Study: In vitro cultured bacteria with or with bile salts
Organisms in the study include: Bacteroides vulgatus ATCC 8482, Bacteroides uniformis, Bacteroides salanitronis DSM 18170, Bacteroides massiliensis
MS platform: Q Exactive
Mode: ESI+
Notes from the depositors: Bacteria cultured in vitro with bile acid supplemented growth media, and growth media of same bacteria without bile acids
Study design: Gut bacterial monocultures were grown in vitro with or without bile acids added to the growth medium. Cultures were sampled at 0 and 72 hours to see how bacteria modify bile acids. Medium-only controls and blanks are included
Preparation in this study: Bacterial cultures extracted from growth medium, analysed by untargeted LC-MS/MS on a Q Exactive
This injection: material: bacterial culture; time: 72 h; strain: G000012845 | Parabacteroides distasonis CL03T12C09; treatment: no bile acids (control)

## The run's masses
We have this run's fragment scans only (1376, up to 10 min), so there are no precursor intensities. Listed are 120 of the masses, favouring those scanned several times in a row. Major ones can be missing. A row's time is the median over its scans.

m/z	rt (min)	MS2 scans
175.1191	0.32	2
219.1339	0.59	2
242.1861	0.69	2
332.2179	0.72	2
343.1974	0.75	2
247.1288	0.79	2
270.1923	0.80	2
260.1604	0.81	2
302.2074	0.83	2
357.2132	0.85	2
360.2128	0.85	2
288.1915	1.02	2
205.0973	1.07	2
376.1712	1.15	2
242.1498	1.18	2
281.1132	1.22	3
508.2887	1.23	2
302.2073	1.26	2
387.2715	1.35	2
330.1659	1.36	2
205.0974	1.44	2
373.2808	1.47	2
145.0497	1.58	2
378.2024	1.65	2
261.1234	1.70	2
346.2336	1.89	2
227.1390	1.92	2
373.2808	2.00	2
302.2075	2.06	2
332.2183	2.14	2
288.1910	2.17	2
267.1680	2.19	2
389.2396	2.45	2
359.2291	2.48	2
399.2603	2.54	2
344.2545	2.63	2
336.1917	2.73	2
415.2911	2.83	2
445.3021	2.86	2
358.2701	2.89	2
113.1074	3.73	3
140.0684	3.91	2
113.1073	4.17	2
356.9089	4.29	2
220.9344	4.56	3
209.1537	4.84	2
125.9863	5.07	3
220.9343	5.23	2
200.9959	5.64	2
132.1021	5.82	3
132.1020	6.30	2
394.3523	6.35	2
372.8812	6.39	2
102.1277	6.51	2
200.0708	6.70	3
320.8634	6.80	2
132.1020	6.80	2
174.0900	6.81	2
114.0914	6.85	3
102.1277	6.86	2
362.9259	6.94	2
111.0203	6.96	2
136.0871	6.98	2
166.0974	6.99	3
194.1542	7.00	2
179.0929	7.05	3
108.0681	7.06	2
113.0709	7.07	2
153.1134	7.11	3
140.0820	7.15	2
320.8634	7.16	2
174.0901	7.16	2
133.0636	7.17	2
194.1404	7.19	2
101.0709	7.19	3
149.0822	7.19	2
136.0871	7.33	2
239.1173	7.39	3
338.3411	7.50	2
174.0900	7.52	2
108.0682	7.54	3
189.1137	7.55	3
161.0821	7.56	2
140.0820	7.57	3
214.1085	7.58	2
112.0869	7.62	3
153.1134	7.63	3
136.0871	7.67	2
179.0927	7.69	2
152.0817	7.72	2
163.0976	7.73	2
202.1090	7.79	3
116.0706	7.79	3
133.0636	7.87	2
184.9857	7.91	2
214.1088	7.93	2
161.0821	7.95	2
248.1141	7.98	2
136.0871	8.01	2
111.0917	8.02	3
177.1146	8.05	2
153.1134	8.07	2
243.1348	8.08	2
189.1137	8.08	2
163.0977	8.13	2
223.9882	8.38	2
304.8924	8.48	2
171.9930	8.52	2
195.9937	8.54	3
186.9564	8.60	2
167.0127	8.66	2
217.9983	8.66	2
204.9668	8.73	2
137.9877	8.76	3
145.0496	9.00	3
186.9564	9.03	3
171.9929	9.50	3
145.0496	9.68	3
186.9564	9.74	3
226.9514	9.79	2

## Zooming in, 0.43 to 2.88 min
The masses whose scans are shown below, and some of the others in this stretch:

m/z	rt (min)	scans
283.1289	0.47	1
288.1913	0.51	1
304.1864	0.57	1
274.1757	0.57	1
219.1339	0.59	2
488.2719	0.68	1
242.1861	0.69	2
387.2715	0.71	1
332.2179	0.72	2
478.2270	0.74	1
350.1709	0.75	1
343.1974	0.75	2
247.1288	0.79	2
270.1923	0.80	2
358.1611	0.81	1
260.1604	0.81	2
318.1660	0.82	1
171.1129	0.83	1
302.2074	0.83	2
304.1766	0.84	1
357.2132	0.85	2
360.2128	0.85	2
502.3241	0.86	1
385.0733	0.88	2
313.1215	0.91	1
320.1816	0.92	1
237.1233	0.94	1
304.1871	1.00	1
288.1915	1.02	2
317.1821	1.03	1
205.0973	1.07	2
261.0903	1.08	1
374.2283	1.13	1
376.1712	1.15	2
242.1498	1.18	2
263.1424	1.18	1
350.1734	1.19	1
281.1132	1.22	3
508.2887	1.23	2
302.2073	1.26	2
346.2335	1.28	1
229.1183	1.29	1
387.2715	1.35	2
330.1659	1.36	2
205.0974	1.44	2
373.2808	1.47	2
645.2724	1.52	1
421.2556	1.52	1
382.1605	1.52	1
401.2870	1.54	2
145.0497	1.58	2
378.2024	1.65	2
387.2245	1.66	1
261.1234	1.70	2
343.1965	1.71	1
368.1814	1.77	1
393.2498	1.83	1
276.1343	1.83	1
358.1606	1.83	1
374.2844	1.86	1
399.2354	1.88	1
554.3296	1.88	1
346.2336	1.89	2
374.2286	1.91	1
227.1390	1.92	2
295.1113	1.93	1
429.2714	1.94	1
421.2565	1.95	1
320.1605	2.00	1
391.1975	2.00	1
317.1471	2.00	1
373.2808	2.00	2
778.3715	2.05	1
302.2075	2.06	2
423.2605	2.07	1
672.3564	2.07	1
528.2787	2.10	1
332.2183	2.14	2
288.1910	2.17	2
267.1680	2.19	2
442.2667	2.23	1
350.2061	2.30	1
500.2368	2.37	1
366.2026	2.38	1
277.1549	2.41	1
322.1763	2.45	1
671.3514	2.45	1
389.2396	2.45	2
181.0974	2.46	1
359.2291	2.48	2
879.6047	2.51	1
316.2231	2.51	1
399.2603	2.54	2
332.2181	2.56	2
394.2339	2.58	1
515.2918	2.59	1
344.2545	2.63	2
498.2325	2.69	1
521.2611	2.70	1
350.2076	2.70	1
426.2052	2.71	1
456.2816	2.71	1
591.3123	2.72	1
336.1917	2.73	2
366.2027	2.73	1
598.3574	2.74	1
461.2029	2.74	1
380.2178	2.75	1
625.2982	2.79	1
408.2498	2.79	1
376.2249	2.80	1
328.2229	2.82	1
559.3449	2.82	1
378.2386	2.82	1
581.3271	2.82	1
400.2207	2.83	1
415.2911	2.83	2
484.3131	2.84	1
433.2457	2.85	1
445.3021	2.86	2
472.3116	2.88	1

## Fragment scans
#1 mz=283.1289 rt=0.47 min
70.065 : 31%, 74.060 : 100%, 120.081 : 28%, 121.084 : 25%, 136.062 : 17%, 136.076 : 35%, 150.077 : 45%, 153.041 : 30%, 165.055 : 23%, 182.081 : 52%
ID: Tentatively Thr-Tyr, CC(O)C(N)C(=O)NC(Cc1ccc(O)cc1)C(=O)O or a related isomer (C13H18N2O5, [M+H]+). Estimated probability 0.59.
Peak formulas, by exact mass:
- m/z 182.081 C9H12NO3+
- m/z 165.055 C9H9O3+
- m/z 136.076 C8H10NO+
- m/z 120.081 C8H10N+
- m/z 74.060 C3H8NO+
- m/z 70.065 C4H8N+

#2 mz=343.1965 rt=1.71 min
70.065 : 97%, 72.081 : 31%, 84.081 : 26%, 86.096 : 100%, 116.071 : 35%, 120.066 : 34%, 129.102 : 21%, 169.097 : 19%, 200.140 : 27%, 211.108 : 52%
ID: Likely formula C15H26N4O5 ([M+H]+, ion C15H27N4O5+). This scan alone may not settle the call. Estimated probability 0.79.
Chance of each structure for C15H26N4O5 [M+H]+:
- Leu-Asn-Pro, CC(C)CC(N)C(=O)NC(CC(N)=O)C(=O)N1CCCC1C(=O)O 13%
- other 87%
Peak formulas, by exact mass:
- m/z 211.108 C10H15N2O3+
- m/z 200.140 C9H18N3O2+
- m/z 169.097 C8H13N2O2+
- m/z 129.102 C6H13N2O+
- m/z 120.066 C4H10NO3+
- m/z 116.071 C5H10NO2+
- m/z 86.096 C5H12N+
- m/z 84.081 C5H10N+
- m/z 72.081 C4H10N+
- m/z 70.065 C4H8N+

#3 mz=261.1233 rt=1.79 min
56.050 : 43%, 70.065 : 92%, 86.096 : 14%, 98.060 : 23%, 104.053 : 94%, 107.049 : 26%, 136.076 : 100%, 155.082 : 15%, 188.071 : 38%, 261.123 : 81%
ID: Tentatively cyclo(tyrosyl-prolyl), O=C1NC(Cc2ccc(O)cc2)C(=O)N2CCCC12 or a related isomer (C14H16N2O3, [M+H]+). Estimated probability 0.65.
Peak formulas, by exact mass:
- m/z 261.123 precursor
- m/z 188.071 C11H10NO2+ (loss of C3H7NO)
- m/z 155.082 C7H11N2O2+
- m/z 136.076 C8H10NO+
- m/z 107.049 C7H7O+
- m/z 98.060 C5H8NO+
- m/z 86.096 C5H12N+
- m/z 70.065 C4H8N+
- m/z 56.050 C3H6N+

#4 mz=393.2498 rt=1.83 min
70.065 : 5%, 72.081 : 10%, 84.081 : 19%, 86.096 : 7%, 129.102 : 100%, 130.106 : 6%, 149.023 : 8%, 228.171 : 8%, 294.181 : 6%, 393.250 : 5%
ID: Tentatively Val-Lys-Phe, CC(C)C(N)C(=O)NC(CCCCN)C(=O)NC(Cc1ccccc1)C(=O)O or a related isomer (C20H32N4O4, [M+H]+). Estimated probability 0.60.
Peak formulas, by exact mass:
- m/z 393.250 precursor
- m/z 294.181 C15H24N3O3+ (loss of C5H9NO)
- m/z 228.171 C11H22N3O2+
- m/z 149.023 C8H5O3+
- m/z 129.102 C6H13N2O+
- m/z 86.096 C5H12N+
- m/z 84.081 C5H10N+
- m/z 72.081 C4H10N+
- m/z 70.065 C4H8N+

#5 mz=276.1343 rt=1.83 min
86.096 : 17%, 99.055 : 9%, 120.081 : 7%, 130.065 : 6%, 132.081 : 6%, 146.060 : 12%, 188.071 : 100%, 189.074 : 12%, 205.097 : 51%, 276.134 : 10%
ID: Likely Alanyl-tryptophan, CC(N)C(=O)NC(Cc1c[nH]c2ccccc12)C(=O)O or a close isomer (C14H17N3O3, [M+H]+). Estimated probability 0.72. Class: Carboxylic acids and derivatives.
Peak formulas, by exact mass:
- m/z 276.134 precursor
- m/z 205.097 C11H13N2O2+ (loss of C3H5NO)
- m/z 188.071 C11H10NO2+ (loss of C3H8N2O)
- m/z 146.060 C9H8NO+
- m/z 132.081 C9H10N+
- m/z 130.065 C9H8N+
- m/z 120.081 C8H10N+
- m/z 99.055 C4H7N2O+
- m/z 86.096 C5H12N+

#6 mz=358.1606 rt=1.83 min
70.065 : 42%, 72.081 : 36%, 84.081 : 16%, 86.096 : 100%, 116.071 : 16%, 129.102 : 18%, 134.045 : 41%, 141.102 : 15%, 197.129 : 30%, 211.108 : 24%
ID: Likely formula C15H23N3O7 ([M+H]+, ion C15H24N3O7+). Estimated probability 0.79.
Peak formulas, by exact mass:
- m/z 211.108 C10H15N2O3+
- m/z 197.129 C10H17N2O2+
- m/z 141.102 C7H13N2O+
- m/z 134.045 C4H8NO4+
- m/z 129.102 C6H13N2O+
- m/z 116.071 C5H10NO2+
- m/z 86.096 C5H12N+
- m/z 84.081 C5H10N+
- m/z 72.081 C4H10N+
- m/z 70.065 C4H8N+

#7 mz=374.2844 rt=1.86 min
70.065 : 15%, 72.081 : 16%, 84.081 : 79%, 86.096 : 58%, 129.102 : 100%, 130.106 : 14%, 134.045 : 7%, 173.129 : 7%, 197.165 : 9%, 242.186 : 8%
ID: Tentatively Leu-Lys-Leu, CC(C)CC(N)C(=O)NC(CCCCN)C(=O)NC(CC(C)C)C(=O)O or a related isomer (C18H36N4O4, [M+H]+). The selected precursor is its M+1 isotope peak. Estimated probability 0.52.

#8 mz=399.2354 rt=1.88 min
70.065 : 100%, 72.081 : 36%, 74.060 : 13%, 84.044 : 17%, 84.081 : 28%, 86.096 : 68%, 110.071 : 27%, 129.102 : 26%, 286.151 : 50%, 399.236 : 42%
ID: Small ions: 129.102 C6H13N2O+, 110.071 C5H8N3+, 86.096 C5H12N+, 84.081 C5H10N+, 84.044 C4H6NO+, 74.060 C3H8NO+, 72.081 C4H10N+, 70.065 C4H8N+. Tentative formulas, best first: C17H31N6O5+, score 0.31.

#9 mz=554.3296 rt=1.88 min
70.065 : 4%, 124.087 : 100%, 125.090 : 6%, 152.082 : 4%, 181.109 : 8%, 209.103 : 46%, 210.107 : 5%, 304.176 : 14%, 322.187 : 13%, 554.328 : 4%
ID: Likely formula C25H43N7O7 ([M+H]+, ion C25H44N7O7+). Estimated probability 0.79. Class: Polypeptides.
Peak formulas, by exact mass:
- m/z 554.328 precursor
- m/z 209.103 C9H13N4O2+
- m/z 181.109 C8H13N4O+
- m/z 152.082 C7H10N3O+
- m/z 124.087 C6H10N3+
- m/z 70.065 C4H8N+

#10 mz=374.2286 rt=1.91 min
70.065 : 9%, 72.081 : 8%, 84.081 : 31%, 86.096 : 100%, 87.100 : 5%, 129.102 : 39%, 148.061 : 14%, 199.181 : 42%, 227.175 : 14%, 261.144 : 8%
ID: Tentatively Ile-Ile-Glu, CCC(C)C(N)C(=O)NC(C(=O)NC(CCC(=O)O)C(=O)O)C(C)CC or a related isomer (C17H31N3O6, [M+H]+). Estimated probability 0.51.
Chance of each structure for C17H31N3O6 [M+H]+:
- Ile-Ile-Glu, CCC(C)C(N)C(=O)NC(C(=O)NC(CCC(=O)O)C(=O)O)C(C)CC 16%
- Leu-Leu-Glu, CC(C)CC(N)C(=O)NC(CC(C)C)C(=O)NC(CCC(=O)O)C(=O)O 10%
- Ile-Leu-Glu, CCC(C)C(N)C(=O)NC(CC(C)C)C(=O)NC(CCC(=O)O)C(=O)O 7%
- Leu-Ile-Glu, CCC(C)C(NC(=O)C(N)CC(C)C)C(=O)NC(CCC(=O)O)C(=O)O 5%
- other 62%
Peak formulas, by exact mass:
- m/z 261.144 C11H21N2O5+
- m/z 227.175 C12H23N2O2+
- m/z 199.181 C11H23N2O+
- m/z 148.061 C5H10NO4+
- m/z 129.102 C6H13N2O+
- m/z 86.096 C5H12N+
- m/z 84.081 C5H10N+
- m/z 72.081 C4H10N+
- m/z 70.065 C4H8N+

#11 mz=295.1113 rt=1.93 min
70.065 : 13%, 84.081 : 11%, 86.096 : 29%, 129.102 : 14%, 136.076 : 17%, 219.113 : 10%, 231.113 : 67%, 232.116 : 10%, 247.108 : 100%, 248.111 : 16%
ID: Tentatively CSCCC1NC(=O)C(Cc2ccc(O)cc2)NC1=O or a related isomer (C14H18N2O3S, [M+H]+). Estimated probability 0.51.
Peak formulas, by exact mass:
- m/z 247.108 C13H15N2O3+ (loss of CH4S)
- m/z 231.113 C13H15N2O2+ (loss of CH4OS)
- m/z 219.113 C12H15N2O2+ (loss of C2H4OS)
- m/z 136.076 C8H10NO+
- m/z 129.102 C6H13N2O+
- m/z 86.096 C5H12N+
- m/z 84.081 C5H10N+
- m/z 70.065 C4H8N+

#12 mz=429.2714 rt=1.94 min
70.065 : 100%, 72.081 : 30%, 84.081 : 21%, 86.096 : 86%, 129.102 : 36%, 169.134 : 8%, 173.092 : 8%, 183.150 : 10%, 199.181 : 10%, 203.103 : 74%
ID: Likely formula C20H36N4O6 ([M+H]+, ion C20H37N4O6+). Estimated probability 0.88.
Peak formulas, by exact mass:
- m/z 203.103 C8H15N2O4+
- m/z 199.181 C11H23N2O+
- m/z 183.150 C10H19N2O+
- m/z 173.092 C7H13N2O3+
- m/z 169.134 C9H17N2O+
- m/z 129.102 C6H13N2O+
- m/z 86.096 C5H12N+
- m/z 84.081 C5H10N+
- m/z 72.081 C4H10N+
- m/z 70.065 C4H8N+

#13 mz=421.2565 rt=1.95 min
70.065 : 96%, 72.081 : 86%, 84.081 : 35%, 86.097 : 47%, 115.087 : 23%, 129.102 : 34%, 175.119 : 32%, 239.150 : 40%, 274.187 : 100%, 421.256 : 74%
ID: Likely formula C20H32N6O4 ([M+H]+, ion C20H33N6O4+). Estimated probability 0.85.
Chance of each structure for C20H32N6O4 [M+H]+:
- Val-Arg-Phe, CC(C)C(N)C(=O)NC(CCCN=C(N)N)C(=O)NC(Cc1ccccc1)C(=O)O 48%
- other 52%
Peak formulas, by exact mass:
- m/z 421.256 precursor
- m/z 274.187 C11H24N5O3+
- m/z 239.150 C11H19N4O2+
- m/z 175.119 C6H15N4O2+
- m/z 129.102 C6H13N2O+
- m/z 115.087 C5H11N2O+
- m/z 86.097 C5H12N+
- m/z 84.081 C5H10N+
- m/z 72.081 C4H10N+
- m/z 70.065 C4H8N+

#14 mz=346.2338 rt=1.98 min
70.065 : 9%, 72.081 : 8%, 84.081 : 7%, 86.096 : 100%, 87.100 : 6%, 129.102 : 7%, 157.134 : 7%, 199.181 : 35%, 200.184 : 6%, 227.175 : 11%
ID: Tentatively Leu-Leu-Thr, CC(C)CC(N)C(=O)NC(CC(C)C)C(=O)NC(C(=O)O)C(C)O or a related isomer (C16H31N3O5, [M+H]+). Estimated probability 0.51.
Peak formulas, by exact mass:
- m/z 227.175 C12H23N2O2+
- m/z 199.181 C11H23N2O+
- m/z 157.134 C8H17N2O+
- m/z 129.102 C6H13N2O+
- m/z 86.096 C5H12N+
- m/z 84.081 C5H10N+
- m/z 72.081 C4H10N+
- m/z 70.065 C4H8N+

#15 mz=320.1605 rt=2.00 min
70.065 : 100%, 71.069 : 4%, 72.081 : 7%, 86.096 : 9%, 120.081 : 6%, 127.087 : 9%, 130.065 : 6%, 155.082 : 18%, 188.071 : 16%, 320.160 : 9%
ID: Tentatively Pro-Gly-Phe, O=C(CNC(=O)C1CCCN1)NC(Cc1ccccc1)C(=O)O or a related isomer (C16H21N3O4, [M+H]+). Estimated probability 0.66.
Peak formulas, by exact mass:
- m/z 320.160 precursor
- m/z 188.071 C11H10NO2+
- m/z 155.082 C7H11N2O2+
- m/z 130.065 C9H8N+
- m/z 127.087 C6H11N2O+
- m/z 120.081 C8H10N+
- m/z 86.096 C5H12N+
- m/z 72.081 C4H10N+
- m/z 70.065 C4H8N+

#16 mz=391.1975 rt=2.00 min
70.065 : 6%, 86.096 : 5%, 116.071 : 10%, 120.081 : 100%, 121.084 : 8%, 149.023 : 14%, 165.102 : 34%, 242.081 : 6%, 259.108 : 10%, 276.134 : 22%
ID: Tentatively Phe-Gln-Pro, NC(=O)CCC(NC(=O)C(N)Cc1ccccc1)C(=O)N1CCCC1C(=O)O or a related isomer (C19H26N4O5, [M+H]+). Estimated probability 0.68.
Peak formulas, by exact mass:
- m/z 276.134 C14H18N3O3+
- m/z 259.108 C14H15N2O3+
- m/z 242.081 C14H12NO3+
- m/z 165.102 C9H13N2O+
- m/z 149.023 C8H5O3+
- m/z 120.081 C8H10N+
- m/z 116.071 C5H10NO2+
- m/z 86.096 C5H12N+
- m/z 70.065 C4H8N+

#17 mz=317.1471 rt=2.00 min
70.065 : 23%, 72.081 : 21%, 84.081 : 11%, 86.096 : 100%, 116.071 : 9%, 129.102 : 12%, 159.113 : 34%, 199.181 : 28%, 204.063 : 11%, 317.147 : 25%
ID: Likely H-Tyr-Leu-OH, CC(C)CC(NC(=O)C(N)Cc1ccc(O)cc1)C(=O)O or a close isomer (C15H22N2O4, [M+Na]+). Estimated probability 0.84. Class: Carboxylic acids and derivatives. Another ion of the same compound would help confirm this.
Peak formulas, by exact mass:
- m/z 317.147 precursor
- m/z 204.063 C9H11NNaO3+
- m/z 159.113 C7H15N2O2+
- m/z 129.102 C6H13N2O+
- m/z 116.071 C5H10NO2+
- m/z 86.096 C5H12N+
- m/z 84.081 C5H10N+
- m/z 72.081 C4H10N+
- m/z 70.065 C4H8N+

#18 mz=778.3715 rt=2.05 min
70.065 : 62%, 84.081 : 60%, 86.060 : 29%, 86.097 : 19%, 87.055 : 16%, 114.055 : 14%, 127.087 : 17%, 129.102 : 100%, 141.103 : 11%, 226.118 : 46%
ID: Small ions: 141.103 C7H13N2O+, 129.102 C6H13N2O+, 127.087 C6H11N2O+, 114.055 C5H8NO2+, 87.055 C3H7N2O+, 86.097 C5H12N+, 86.060 C4H8NO+, 84.081 C5H10N+, 70.065 C4H8N+.

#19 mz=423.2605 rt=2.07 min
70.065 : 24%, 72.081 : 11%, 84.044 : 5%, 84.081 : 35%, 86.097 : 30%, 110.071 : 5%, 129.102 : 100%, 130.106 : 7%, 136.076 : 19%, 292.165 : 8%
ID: Small ions: 136.076 C8H10NO+, 129.102 C6H13N2O+, 86.097 C5H12N+, 84.081 C5H10N+, 72.081 C4H10N+, 70.065 C4H8N+. Tentative formulas, best first: C21H35N4O5+, score 0.43.

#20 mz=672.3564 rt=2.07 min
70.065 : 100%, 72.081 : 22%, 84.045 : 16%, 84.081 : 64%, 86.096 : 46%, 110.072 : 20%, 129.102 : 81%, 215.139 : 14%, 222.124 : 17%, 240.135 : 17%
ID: Best ion formula, uncertain: C29H50N7O11+. The call may need more than this one scan. Estimated probability 0.65.
Peak formulas, by exact mass:
- m/z 240.135 C11H18N3O3+
- m/z 222.124 C11H16N3O2+
- m/z 215.139 C10H19N2O3+
- m/z 129.102 C6H13N2O+
- m/z 110.072 C5H8N3+
- m/z 86.096 C5H12N+
- m/z 84.081 C5H10N+
- m/z 84.045 C4H6NO+
- m/z 72.081 C4H10N+
- m/z 70.065 C4H8N+

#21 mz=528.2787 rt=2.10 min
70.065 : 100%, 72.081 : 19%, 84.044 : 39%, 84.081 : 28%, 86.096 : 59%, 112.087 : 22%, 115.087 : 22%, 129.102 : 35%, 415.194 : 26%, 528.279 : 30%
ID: Small ions: 129.102 C6H13N2O+, 115.087 C5H11N2O+, 112.087 C5H10N3+, 86.096 C5H12N+, 84.081 C5H10N+, 84.044 C4H6NO+, 72.081 C4H10N+, 70.065 C4H8N+.

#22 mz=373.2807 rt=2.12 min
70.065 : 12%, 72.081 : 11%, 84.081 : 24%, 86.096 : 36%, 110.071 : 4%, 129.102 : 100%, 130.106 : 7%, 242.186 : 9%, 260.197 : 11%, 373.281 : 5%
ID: Tentatively Lys-Ile-Leu, CCC(C)C(NC(=O)C(N)CCCCN)C(=O)NC(CC(C)C)C(=O)O or a related isomer (C18H36N4O4, [M+H]+). Estimated probability 0.52.
Peak formulas, by exact mass:
- m/z 373.281 precursor
- m/z 260.197 C12H26N3O3+
- m/z 242.186 C12H24N3O2+
- m/z 129.102 C6H13N2O+
- m/z 110.071 C5H8N3+
- m/z 86.096 C5H12N+
- m/z 84.081 C5H10N+
- m/z 72.081 C4H10N+
- m/z 70.065 C4H8N+

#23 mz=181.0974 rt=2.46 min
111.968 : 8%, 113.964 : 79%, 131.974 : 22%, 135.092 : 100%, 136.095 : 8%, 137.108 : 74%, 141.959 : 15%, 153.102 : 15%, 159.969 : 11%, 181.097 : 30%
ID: Best ion formula, uncertain: C9H13N2O2+. Estimated probability 0.65.
Peak formulas, by exact mass:
- m/z 181.097 precursor
- m/z 153.102 C8H13N2O+ (loss of CO)
- m/z 137.108 C8H13N2+ (loss of CO2)
- m/z 135.092 C8H11N2+ (loss of CH2O2)

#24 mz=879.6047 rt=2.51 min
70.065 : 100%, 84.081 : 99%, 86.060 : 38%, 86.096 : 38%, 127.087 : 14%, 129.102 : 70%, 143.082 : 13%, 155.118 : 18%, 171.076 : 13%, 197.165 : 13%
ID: Small ions: 171.076 C7H11N2O3+, 155.118 C8H15N2O+, 143.082 C6H11N2O2+, 129.102 C6H13N2O+, 127.087 C6H11N2O+, 86.096 C5H12N+, 86.060 C4H8NO+, 84.081 C5H10N+, 70.065 C4H8N+.

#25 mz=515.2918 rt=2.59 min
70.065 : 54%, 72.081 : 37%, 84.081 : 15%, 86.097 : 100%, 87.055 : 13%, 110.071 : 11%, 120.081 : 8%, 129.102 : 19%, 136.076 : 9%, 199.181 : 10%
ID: Small ions: 136.076 C8H10NO+, 129.102 C6H13N2O+, 120.081 C8H10N+, 110.071 C5H8N3+, 87.055 C3H7N2O+, 86.097 C5H12N+, 84.081 C5H10N+, 72.081 C4H10N+, 70.065 C4H8N+. Tentative formulas, best first: C20H43N4O11+, score 0.33.

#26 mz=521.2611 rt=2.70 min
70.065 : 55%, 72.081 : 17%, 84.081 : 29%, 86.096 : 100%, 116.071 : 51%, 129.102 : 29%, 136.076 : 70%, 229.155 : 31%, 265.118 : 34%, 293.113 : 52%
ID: Likely formula C25H36N4O8 ([M+H]+, ion C25H37N4O8+). Estimated probability 0.70.
Peak formulas, by exact mass:
- m/z 293.113 C14H17N2O5+
- m/z 265.118 C13H17N2O4+
- m/z 229.155 C11H21N2O3+
- m/z 136.076 C8H10NO+
- m/z 129.102 C6H13N2O+
- m/z 116.071 C5H10NO2+
- m/z 86.096 C5H12N+
- m/z 84.081 C5H10N+
- m/z 72.081 C4H10N+
- m/z 70.065 C4H8N+

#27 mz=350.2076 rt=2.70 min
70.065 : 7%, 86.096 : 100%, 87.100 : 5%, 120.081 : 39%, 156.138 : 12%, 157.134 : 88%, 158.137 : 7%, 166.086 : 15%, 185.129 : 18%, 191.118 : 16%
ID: Likely formula C18H27N3O4 ([M+H]+, ion C18H28N3O4+). Estimated probability 0.99. Class: Polypeptides.
Chance of each structure for C18H27N3O4 [M+H]+:
- Ala-Ile-Phe, CCC(C)C(NC(=O)C(C)N)C(=O)NC(Cc1ccccc1)C(=O)O 8%
- Leu-Ala-Phe, CC(C)CC(N)C(=O)NC(C)C(=O)NC(Cc1ccccc1)C(=O)O 5%
- other 87%
Peak formulas, by exact mass:
- m/z 191.118 C11H15N2O+
- m/z 185.129 C9H17N2O2+
- m/z 166.086 C9H12NO2+
- m/z 157.134 C8H17N2O+
- m/z 156.138 C9H18NO+
- m/z 120.081 C8H10N+
- m/z 86.096 C5H12N+
- m/z 70.065 C4H8N+

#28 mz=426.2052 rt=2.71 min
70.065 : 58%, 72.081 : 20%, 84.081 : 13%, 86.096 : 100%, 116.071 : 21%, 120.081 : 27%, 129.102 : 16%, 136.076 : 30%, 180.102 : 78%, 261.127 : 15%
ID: Likely formula C20H31N3O5S ([M+H]+, ion C20H32N3O5S+). Estimated probability 0.81.
Peak formulas, by exact mass:
- m/z 180.102 C10H14NO2+
- m/z 136.076 C8H10NO+
- m/z 129.102 C6H13N2O+
- m/z 120.081 C8H10N+
- m/z 116.071 C5H10NO2+
- m/z 86.096 C5H12N+
- m/z 84.081 C5H10N+
- m/z 72.081 C4H10N+
- m/z 70.065 C4H8N+

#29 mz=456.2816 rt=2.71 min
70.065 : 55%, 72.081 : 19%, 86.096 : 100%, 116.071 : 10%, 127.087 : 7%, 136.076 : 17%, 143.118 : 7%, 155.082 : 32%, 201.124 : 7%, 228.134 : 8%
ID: Likely formula C21H37N5O6 ([M+H]+, ion C21H38N5O6+). Estimated probability 0.81.
Peak formulas, by exact mass:
- m/z 228.134 C10H18N3O3+
- m/z 201.124 C9H17N2O3+
- m/z 155.082 C7H11N2O2+
- m/z 143.118 C7H15N2O+
- m/z 136.076 C8H10NO+
- m/z 127.087 C6H11N2O+
- m/z 116.071 C5H10NO2+
- m/z 86.096 C5H12N+
- m/z 72.081 C4H10N+
- m/z 70.065 C4H8N+

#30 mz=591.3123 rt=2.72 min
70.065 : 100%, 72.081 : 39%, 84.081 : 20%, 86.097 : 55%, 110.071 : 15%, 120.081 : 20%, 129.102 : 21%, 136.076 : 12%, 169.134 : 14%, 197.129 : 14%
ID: Small ions: 169.134 C9H17N2O+, 136.076 C8H10NO+, 129.102 C6H13N2O+, 120.081 C8H10N+, 110.071 C5H8N3+, 86.097 C5H12N+, 84.081 C5H10N+, 72.081 C4H10N+, 70.065 C4H8N+.

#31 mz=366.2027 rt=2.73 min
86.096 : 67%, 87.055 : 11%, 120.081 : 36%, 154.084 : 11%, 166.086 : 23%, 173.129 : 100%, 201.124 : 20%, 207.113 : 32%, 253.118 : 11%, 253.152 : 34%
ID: Tentatively Ser-Leu-Phe, CC(C)CC(NC(=O)C(N)CO)C(=O)NC(Cc1ccccc1)C(=O)O or a related isomer (C18H27N3O5, [M+H]+). Estimated probability 0.52.
Chance of each structure for C18H27N3O5 [M+H]+:
- Ser-Leu-Phe, CC(C)CC(NC(=O)C(N)CO)C(=O)NC(Cc1ccccc1)C(=O)O 26%
- Ser-Ile-Phe, CCC(C)C(NC(=O)C(N)CO)C(=O)NC(Cc1ccccc1)C(=O)O 7%
- other 67%
Peak formulas, by exact mass:
- m/z 253.118 C12H17N2O4+
- m/z 207.113 C11H15N2O2+
- m/z 201.124 C9H17N2O3+
- m/z 173.129 C8H17N2O2+
- m/z 166.086 C9H12NO2+
- m/z 120.081 C8H10N+
- m/z 87.055 C3H7N2O+
- m/z 86.096 C5H12N+

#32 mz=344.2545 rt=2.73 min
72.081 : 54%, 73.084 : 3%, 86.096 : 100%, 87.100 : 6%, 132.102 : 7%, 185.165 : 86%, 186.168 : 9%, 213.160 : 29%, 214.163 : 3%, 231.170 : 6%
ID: Likely formula C17H33N3O4 ([M+H]+, ion C17H34N3O4+). Estimated probability 0.99.
Chance of each structure for C17H33N3O4 [M+H]+:
- Val-Ile-Ile, CCC(C)C(NC(=O)C(NC(=O)C(N)C(C)C)C(C)CC)C(=O)O 6%
- Val-Ile-Leu, CCC(C)C(NC(=O)C(N)C(C)C)C(=O)NC(CC(C)C)C(=O)O 4%
- Val-Leu-Ile, CCC(C)C(NC(=O)C(CC(C)C)NC(=O)C(N)C(C)C)C(=O)O 3%
- other 87%
Peak formulas, by exact mass:
- m/z 231.170 C11H23N2O3+
- m/z 213.160 C11H21N2O2+
- m/z 185.165 C10H21N2O+
- m/z 132.102 C6H14NO2+
- m/z 86.096 C5H12N+
- m/z 72.081 C4H10N+

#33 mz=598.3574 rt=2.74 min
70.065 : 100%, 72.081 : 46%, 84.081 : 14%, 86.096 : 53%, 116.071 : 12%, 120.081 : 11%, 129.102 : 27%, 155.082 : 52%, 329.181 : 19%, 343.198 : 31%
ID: Small ions: 155.082 C7H11N2O2+, 129.102 C6H13N2O+, 120.081 C8H10N+, 116.071 C5H10NO2+, 86.096 C5H12N+, 84.081 C5H10N+, 72.081 C4H10N+, 70.065 C4H8N+. Tentative formulas, best first: C30H49N5NaO6+, score 0.12.

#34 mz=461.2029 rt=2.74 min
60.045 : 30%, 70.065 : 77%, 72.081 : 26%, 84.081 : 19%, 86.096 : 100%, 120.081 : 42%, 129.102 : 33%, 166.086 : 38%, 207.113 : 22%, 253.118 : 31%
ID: Likely formula C22H28N4O7 ([M+H]+, ion C22H29N4O7+). Estimated probability 0.77.
Peak formulas, by exact mass:
- m/z 253.118 C12H17N2O4+
- m/z 207.113 C11H15N2O2+
- m/z 166.086 C9H12NO2+
- m/z 129.102 C6H13N2O+
- m/z 120.081 C8H10N+
- m/z 86.096 C5H12N+
- m/z 84.081 C5H10N+
- m/z 72.081 C4H10N+
- m/z 70.065 C4H8N+
- m/z 60.045 C2H6NO+

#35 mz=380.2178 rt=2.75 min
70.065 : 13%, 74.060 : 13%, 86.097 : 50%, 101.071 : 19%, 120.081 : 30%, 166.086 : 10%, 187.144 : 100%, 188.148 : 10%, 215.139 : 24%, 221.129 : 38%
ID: Likely formula C19H29N3O5 ([M+H]+, ion C19H30N3O5+). Estimated probability 0.98. Class: Polypeptides.
Chance of each structure for C19H29N3O5 [M+H]+:
- Thr-Phe-Ile, CCC(C)C(NC(=O)C(Cc1ccccc1)NC(=O)C(N)C(C)O)C(=O)O 16%
- Thr-Phe-Leu, CC(C)CC(NC(=O)C(Cc1ccccc1)NC(=O)C(N)C(C)O)C(=O)O 5%
- other 79%
Peak formulas, by exact mass:
- m/z 221.129 C12H17N2O2+
- m/z 215.139 C10H19N2O3+
- m/z 187.144 C9H19N2O2+
- m/z 166.086 C9H12NO2+
- m/z 120.081 C8H10N+
- m/z 101.071 C4H9N2O+
- m/z 86.097 C5H12N+
- m/z 74.060 C3H8NO+
- m/z 70.065 C4H8N+

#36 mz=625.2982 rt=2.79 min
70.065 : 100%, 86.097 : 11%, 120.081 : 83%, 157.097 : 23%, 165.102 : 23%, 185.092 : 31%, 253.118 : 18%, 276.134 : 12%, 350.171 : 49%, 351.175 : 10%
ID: Tentatively NC(=O)CCC(NC(=O)C(N)Cc1ccccc1)C(=O)N1CCCC1C(=O)NC(CO)C(=O)NC(Cc1ccccc1)C(=O)O or a related isomer (C31H40N6O8, [M+H]+). Estimated probability 0.61.
Peak formulas, by exact mass:
- m/z 350.171 C17H24N3O5+
- m/z 276.134 C14H18N3O3+
- m/z 253.118 C12H17N2O4+
- m/z 185.092 C8H13N2O3+
- m/z 165.102 C9H13N2O+
- m/z 157.097 C7H13N2O2+
- m/z 120.081 C8H10N+
- m/z 86.097 C5H12N+
- m/z 70.065 C4H8N+

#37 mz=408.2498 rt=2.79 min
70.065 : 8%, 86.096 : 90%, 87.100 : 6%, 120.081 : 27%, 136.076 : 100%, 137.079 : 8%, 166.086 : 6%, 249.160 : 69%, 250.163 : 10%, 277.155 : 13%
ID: Tentatively Tyr-Leu-Ile, CCC(C)C(NC(=O)C(CC(C)C)NC(=O)C(N)Cc1ccc(O)cc1)C(=O)O or a related isomer (C21H33N3O5, [M+H]+). Estimated probability 0.52.
Peak formulas, by exact mass:
- m/z 277.155 C15H21N2O3+
- m/z 249.160 C14H21N2O2+
- m/z 166.086 C9H12NO2+
- m/z 136.076 C8H10NO+
- m/z 120.081 C8H10N+
- m/z 86.096 C5H12N+
- m/z 70.065 C4H8N+

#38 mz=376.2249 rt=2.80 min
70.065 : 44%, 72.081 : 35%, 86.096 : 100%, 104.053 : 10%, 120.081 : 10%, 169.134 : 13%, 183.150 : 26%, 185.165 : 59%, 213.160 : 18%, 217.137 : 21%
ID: Likely formula C20H29N3O4 ([M+H]+, ion C20H30N3O4+). Estimated probability 0.72.
Peak formulas, by exact mass:
- m/z 213.160 C11H21N2O2+
- m/z 185.165 C10H21N2O+
- m/z 183.150 C10H19N2O+
- m/z 169.134 C9H17N2O+
- m/z 120.081 C8H10N+
- m/z 86.096 C5H12N+
- m/z 72.081 C4H10N+
- m/z 70.065 C4H8N+

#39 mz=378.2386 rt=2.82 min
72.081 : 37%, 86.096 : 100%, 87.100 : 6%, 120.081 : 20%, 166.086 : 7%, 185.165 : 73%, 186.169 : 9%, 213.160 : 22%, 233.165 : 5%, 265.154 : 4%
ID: Likely formula C20H31N3O4 ([M+H]+, ion C20H32N3O4+). Estimated probability 0.99. Class: Polypeptides.
Chance of each structure for C20H31N3O4 [M+H]+:
- Val-Leu-Phe, CC(C)CC(NC(=O)C(N)C(C)C)C(=O)NC(Cc1ccccc1)C(=O)O 19%
- Val-Ile-Phe, CCC(C)C(NC(=O)C(N)C(C)C)C(=O)NC(Cc1ccccc1)C(=O)O 8%
- other 73%
Peak formulas, by exact mass:
- m/z 233.165 C14H21N2O+
- m/z 213.160 C11H21N2O2+
- m/z 185.165 C10H21N2O+
- m/z 166.086 C9H12NO2+
- m/z 120.081 C8H10N+
- m/z 86.096 C5H12N+
- m/z 72.081 C4H10N+

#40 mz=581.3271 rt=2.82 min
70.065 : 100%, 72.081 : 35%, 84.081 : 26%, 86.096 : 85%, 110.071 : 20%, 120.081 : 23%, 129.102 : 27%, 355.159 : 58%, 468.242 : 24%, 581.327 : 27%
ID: Likely formula C25H46N6O8 ([M+Na]+, ion C25H46N6NaO8+). Another ion of the same compound would help confirm this. Estimated probability 0.84.
Peak formulas, by exact mass:
- m/z 581.327 precursor
- m/z 468.242 C19H35N5NaO7+
- m/z 129.102 C6H13N2O+
- m/z 120.081 C8H10N+
- m/z 110.071 C5H8N3+
- m/z 86.096 C5H12N+
- m/z 84.081 C5H10N+
- m/z 72.081 C4H10N+
- m/z 70.065 C4H8N+

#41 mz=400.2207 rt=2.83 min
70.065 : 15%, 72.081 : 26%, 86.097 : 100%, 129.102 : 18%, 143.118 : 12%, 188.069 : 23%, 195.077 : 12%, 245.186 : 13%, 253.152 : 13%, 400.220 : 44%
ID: Appears at about the same time as scan 39, and together they fit one molecule, C20H31N3O4, as [M+H]+ there and [M+Na]+ here. So this ion is probably C20H31N3NaO4+.
Peak formulas, by exact mass:
- m/z 400.220 precursor
- m/z 253.152 C11H22N2NaO3+
- m/z 245.186 C12H25N2O3+
- m/z 195.077 C9H11N2O3+
- m/z 188.069 C9H11NNaO2+
- m/z 143.118 C7H15N2O+
- m/z 129.102 C6H13N2O+
- m/z 86.097 C5H12N+
- m/z 72.081 C4H10N+
- m/z 70.065 C4H8N+

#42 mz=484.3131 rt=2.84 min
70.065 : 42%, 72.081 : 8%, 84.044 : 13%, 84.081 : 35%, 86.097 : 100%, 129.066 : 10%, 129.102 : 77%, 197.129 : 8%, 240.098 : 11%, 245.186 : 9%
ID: Likely formula C23H41N5O6 ([M+H]+, ion C23H42N5O6+). Estimated probability 0.85.
Peak formulas, by exact mass:
- m/z 245.186 C12H25N2O3+
- m/z 240.098 C10H14N3O4+
- m/z 197.129 C10H17N2O2+
- m/z 129.102 C6H13N2O+
- m/z 129.066 C5H9N2O2+
- m/z 86.097 C5H12N+
- m/z 84.081 C5H10N+
- m/z 84.044 C4H6NO+
- m/z 72.081 C4H10N+
- m/z 70.065 C4H8N+

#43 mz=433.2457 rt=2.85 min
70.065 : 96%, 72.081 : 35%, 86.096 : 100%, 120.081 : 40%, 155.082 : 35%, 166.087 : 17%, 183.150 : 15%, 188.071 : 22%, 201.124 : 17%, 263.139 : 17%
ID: Best ion formula, uncertain: C22H33N4O5+. Estimated probability 0.56.
Peak formulas, by exact mass:
- m/z 263.139 C14H19N2O3+
- m/z 201.124 C9H17N2O3+
- m/z 188.071 C11H10NO2+
- m/z 183.150 C10H19N2O+
- m/z 166.087 C9H12NO2+
- m/z 155.082 C7H11N2O2+
- m/z 120.081 C8H10N+
- m/z 86.096 C5H12N+
- m/z 72.081 C4H10N+
- m/z 70.065 C4H8N+

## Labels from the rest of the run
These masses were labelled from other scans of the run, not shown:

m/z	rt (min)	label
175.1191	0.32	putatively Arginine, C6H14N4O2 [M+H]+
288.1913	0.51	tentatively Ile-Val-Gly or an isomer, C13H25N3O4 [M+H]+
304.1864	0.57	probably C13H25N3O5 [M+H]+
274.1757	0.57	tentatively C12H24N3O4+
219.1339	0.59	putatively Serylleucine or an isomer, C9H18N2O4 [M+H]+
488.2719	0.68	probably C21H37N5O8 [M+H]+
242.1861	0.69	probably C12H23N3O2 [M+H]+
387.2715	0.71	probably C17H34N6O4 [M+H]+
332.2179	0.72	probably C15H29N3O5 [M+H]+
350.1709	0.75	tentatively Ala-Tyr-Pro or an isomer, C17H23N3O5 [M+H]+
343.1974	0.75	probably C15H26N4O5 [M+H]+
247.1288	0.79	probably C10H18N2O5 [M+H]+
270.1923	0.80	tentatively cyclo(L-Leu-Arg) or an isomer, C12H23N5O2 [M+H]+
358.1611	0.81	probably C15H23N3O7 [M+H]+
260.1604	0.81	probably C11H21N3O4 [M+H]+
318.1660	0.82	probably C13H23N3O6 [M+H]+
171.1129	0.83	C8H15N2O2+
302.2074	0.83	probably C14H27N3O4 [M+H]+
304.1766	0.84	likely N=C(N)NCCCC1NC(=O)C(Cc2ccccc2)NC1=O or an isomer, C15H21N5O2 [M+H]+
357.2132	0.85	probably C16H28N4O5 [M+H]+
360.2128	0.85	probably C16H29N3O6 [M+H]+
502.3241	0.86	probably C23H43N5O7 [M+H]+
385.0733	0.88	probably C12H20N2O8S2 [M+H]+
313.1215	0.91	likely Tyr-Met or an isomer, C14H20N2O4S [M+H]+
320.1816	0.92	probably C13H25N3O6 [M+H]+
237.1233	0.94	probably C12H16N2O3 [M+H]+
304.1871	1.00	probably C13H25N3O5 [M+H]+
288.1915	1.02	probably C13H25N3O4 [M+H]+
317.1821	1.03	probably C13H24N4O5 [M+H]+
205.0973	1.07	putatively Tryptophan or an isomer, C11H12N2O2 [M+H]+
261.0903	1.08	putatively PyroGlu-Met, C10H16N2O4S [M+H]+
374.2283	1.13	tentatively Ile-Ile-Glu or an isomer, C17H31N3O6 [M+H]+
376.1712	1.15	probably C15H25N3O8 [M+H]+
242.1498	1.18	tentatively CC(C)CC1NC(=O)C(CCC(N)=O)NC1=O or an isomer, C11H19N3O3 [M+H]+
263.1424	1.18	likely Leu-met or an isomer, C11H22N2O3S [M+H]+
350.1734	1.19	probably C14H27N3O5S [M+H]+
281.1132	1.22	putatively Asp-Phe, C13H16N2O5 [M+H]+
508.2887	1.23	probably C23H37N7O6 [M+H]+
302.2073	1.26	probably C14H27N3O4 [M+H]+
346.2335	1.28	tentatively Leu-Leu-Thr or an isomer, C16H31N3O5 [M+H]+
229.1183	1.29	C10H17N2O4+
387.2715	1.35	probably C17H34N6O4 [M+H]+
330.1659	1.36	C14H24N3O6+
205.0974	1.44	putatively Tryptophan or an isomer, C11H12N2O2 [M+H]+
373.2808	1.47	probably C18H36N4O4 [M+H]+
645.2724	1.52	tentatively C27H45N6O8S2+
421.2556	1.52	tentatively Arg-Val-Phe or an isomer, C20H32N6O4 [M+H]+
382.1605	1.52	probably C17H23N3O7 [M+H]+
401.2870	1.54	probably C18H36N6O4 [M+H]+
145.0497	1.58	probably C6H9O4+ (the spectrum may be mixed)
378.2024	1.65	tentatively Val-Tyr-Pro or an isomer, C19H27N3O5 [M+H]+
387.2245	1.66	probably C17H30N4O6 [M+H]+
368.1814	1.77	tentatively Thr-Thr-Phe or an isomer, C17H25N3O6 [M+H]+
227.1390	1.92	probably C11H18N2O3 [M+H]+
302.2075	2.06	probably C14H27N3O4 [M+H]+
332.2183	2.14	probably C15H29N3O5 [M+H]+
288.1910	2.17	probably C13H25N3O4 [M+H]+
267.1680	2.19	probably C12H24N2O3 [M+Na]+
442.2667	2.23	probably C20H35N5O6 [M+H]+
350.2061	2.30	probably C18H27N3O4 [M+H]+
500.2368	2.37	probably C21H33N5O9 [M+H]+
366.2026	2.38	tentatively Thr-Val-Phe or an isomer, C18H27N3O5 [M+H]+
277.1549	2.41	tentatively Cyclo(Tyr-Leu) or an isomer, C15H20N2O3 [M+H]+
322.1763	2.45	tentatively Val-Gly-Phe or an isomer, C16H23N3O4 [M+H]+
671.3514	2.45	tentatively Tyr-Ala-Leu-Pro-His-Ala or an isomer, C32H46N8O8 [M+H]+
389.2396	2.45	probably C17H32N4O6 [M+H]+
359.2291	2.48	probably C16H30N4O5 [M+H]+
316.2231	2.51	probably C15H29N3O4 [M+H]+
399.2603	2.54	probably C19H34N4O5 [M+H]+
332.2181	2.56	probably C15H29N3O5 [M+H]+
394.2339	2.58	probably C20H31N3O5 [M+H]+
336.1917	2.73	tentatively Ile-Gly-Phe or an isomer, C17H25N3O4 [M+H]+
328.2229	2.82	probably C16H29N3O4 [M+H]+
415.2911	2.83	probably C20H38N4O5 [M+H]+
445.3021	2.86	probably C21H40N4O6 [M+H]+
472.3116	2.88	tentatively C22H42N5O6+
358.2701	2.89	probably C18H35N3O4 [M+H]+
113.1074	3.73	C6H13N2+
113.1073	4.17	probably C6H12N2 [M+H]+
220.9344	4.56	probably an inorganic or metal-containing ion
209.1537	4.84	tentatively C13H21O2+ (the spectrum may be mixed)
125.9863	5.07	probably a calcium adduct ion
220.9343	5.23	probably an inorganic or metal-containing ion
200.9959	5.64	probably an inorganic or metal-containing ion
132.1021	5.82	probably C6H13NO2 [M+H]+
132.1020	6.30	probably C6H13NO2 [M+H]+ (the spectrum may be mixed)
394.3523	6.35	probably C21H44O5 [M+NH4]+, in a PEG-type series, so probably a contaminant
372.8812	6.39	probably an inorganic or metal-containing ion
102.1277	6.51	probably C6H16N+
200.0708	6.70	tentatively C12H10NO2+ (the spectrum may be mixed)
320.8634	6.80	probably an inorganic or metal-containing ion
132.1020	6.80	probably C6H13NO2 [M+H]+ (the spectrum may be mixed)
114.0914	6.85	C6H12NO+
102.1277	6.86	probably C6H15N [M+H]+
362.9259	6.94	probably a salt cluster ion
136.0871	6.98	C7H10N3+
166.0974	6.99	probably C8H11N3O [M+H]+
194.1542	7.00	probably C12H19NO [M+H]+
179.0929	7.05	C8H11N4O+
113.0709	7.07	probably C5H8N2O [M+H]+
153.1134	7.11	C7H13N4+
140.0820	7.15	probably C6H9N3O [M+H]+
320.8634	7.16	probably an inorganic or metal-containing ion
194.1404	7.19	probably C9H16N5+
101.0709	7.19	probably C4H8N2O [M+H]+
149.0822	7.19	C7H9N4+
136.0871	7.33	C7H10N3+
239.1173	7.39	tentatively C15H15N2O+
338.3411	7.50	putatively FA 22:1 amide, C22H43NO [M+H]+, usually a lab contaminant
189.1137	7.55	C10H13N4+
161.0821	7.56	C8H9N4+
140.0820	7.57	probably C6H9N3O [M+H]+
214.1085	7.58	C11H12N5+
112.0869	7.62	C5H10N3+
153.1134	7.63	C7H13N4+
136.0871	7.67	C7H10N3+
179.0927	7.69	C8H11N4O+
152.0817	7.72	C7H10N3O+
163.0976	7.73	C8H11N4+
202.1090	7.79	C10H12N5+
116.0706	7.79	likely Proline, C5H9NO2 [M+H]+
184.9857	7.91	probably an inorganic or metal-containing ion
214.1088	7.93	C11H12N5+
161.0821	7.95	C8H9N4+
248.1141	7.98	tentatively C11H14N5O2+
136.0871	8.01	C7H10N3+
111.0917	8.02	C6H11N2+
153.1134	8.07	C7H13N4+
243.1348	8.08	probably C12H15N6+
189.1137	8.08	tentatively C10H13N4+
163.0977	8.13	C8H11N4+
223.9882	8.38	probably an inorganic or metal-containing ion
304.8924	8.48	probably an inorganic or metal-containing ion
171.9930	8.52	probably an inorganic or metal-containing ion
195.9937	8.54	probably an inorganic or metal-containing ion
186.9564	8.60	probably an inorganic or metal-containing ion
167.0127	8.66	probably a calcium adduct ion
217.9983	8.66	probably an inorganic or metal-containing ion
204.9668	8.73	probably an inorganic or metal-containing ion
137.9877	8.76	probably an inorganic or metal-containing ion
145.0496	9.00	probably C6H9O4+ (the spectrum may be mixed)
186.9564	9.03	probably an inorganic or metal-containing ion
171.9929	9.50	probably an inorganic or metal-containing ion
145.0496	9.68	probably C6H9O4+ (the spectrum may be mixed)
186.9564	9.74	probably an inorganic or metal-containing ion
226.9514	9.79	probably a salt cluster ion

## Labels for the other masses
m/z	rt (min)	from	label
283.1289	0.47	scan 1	tentatively Thr-Tyr or an isomer, C13H18N2O5 [M+H]+
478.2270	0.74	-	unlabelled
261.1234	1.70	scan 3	tentatively cyclo(tyrosyl-prolyl) or an isomer, C14H16N2O3 [M+H]+
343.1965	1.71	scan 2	probably C15H26N4O5 [M+H]+
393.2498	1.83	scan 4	tentatively Val-Lys-Phe or an isomer, C20H32N4O4 [M+H]+
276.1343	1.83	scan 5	likely Alanyl-tryptophan or an isomer, C14H17N3O3 [M+H]+
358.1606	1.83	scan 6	probably C15H23N3O7 [M+H]+
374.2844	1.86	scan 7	perhaps an isotope peak of C18H37N4O4+
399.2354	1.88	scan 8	unlabelled
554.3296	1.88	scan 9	probably C25H43N7O7 [M+H]+
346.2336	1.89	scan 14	tentatively Leu-Leu-Thr or an isomer, C16H31N3O5 [M+H]+
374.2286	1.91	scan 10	tentatively Ile-Ile-Glu or an isomer, C17H31N3O6 [M+H]+
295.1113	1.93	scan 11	tentatively CSCCC1NC(=O)C(Cc2ccc(O)cc2)NC1=O or an isomer, C14H18N2O3S [M+H]+
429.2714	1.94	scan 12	probably C20H36N4O6 [M+H]+
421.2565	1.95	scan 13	probably C20H32N6O4 [M+H]+
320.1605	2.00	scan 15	tentatively Pro-Gly-Phe or an isomer, C16H21N3O4 [M+H]+
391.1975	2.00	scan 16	tentatively Phe-Gln-Pro or an isomer, C19H26N4O5 [M+H]+
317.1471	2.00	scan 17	likely H-Tyr-Leu-OH or an isomer, C15H22N2O4 [M+Na]+
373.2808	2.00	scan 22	tentatively Lys-Ile-Leu or an isomer, C18H36N4O4 [M+H]+
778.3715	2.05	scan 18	unlabelled
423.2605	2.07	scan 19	unlabelled
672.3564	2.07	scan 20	tentatively C29H50N7O11+
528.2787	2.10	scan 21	unlabelled
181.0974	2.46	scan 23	tentatively C9H13N2O2+
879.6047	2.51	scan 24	unlabelled
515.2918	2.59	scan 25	unlabelled
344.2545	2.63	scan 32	probably C17H33N3O4 [M+H]+
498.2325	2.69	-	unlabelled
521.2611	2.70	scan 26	probably C25H36N4O8 [M+H]+
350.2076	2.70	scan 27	probably C18H27N3O4 [M+H]+
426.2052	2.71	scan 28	probably C20H31N3O5S [M+H]+
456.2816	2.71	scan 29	probably C21H37N5O6 [M+H]+
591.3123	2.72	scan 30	unlabelled
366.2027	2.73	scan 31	tentatively Ser-Leu-Phe or an isomer, C18H27N3O5 [M+H]+
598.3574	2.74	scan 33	unlabelled
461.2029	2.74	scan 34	probably C22H28N4O7 [M+H]+
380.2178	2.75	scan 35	probably C19H29N3O5 [M+H]+
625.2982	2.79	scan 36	tentatively NC(=O)CCC(NC(=O)C(N)Cc1ccccc1)C(=O)N1CCCC1C(=O)NC(CO)C(=O)NC(Cc1ccccc1)C(=O)O or an isomer, C31H40N6O8 [M+H]+
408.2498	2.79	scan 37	tentatively Tyr-Leu-Ile or an isomer, C21H33N3O5 [M+H]+
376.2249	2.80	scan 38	probably C20H29N3O4 [M+H]+
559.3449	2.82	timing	probably [M+H]+ of the molecule that gives 581.3271 (C25H46N6O8)
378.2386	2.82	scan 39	probably C20H31N3O4 [M+H]+
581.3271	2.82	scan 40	probably C25H46N6O8 [M+Na]+
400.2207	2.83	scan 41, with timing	probably [M+Na]+ of the molecule that gives 378.2386 (C20H31N3O4)
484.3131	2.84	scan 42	probably C23H41N5O6 [M+H]+
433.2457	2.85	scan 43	tentatively C22H33N4O5+
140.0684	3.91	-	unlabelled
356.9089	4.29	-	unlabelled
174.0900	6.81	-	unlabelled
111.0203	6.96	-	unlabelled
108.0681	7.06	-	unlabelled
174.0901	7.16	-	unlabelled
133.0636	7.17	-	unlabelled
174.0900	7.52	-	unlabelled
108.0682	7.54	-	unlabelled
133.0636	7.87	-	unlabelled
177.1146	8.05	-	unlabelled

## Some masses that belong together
- At 2.82 min, 2 masses probably come from one molecule, C20H31N3O4: 378.2386 [M+H]+ and 400.2207 [M+Na]+.
- At 2.82 min, 2 masses probably come from one molecule, C25H46N6O8: 581.3271 [M+Na]+ and 559.3449 [M+H]+.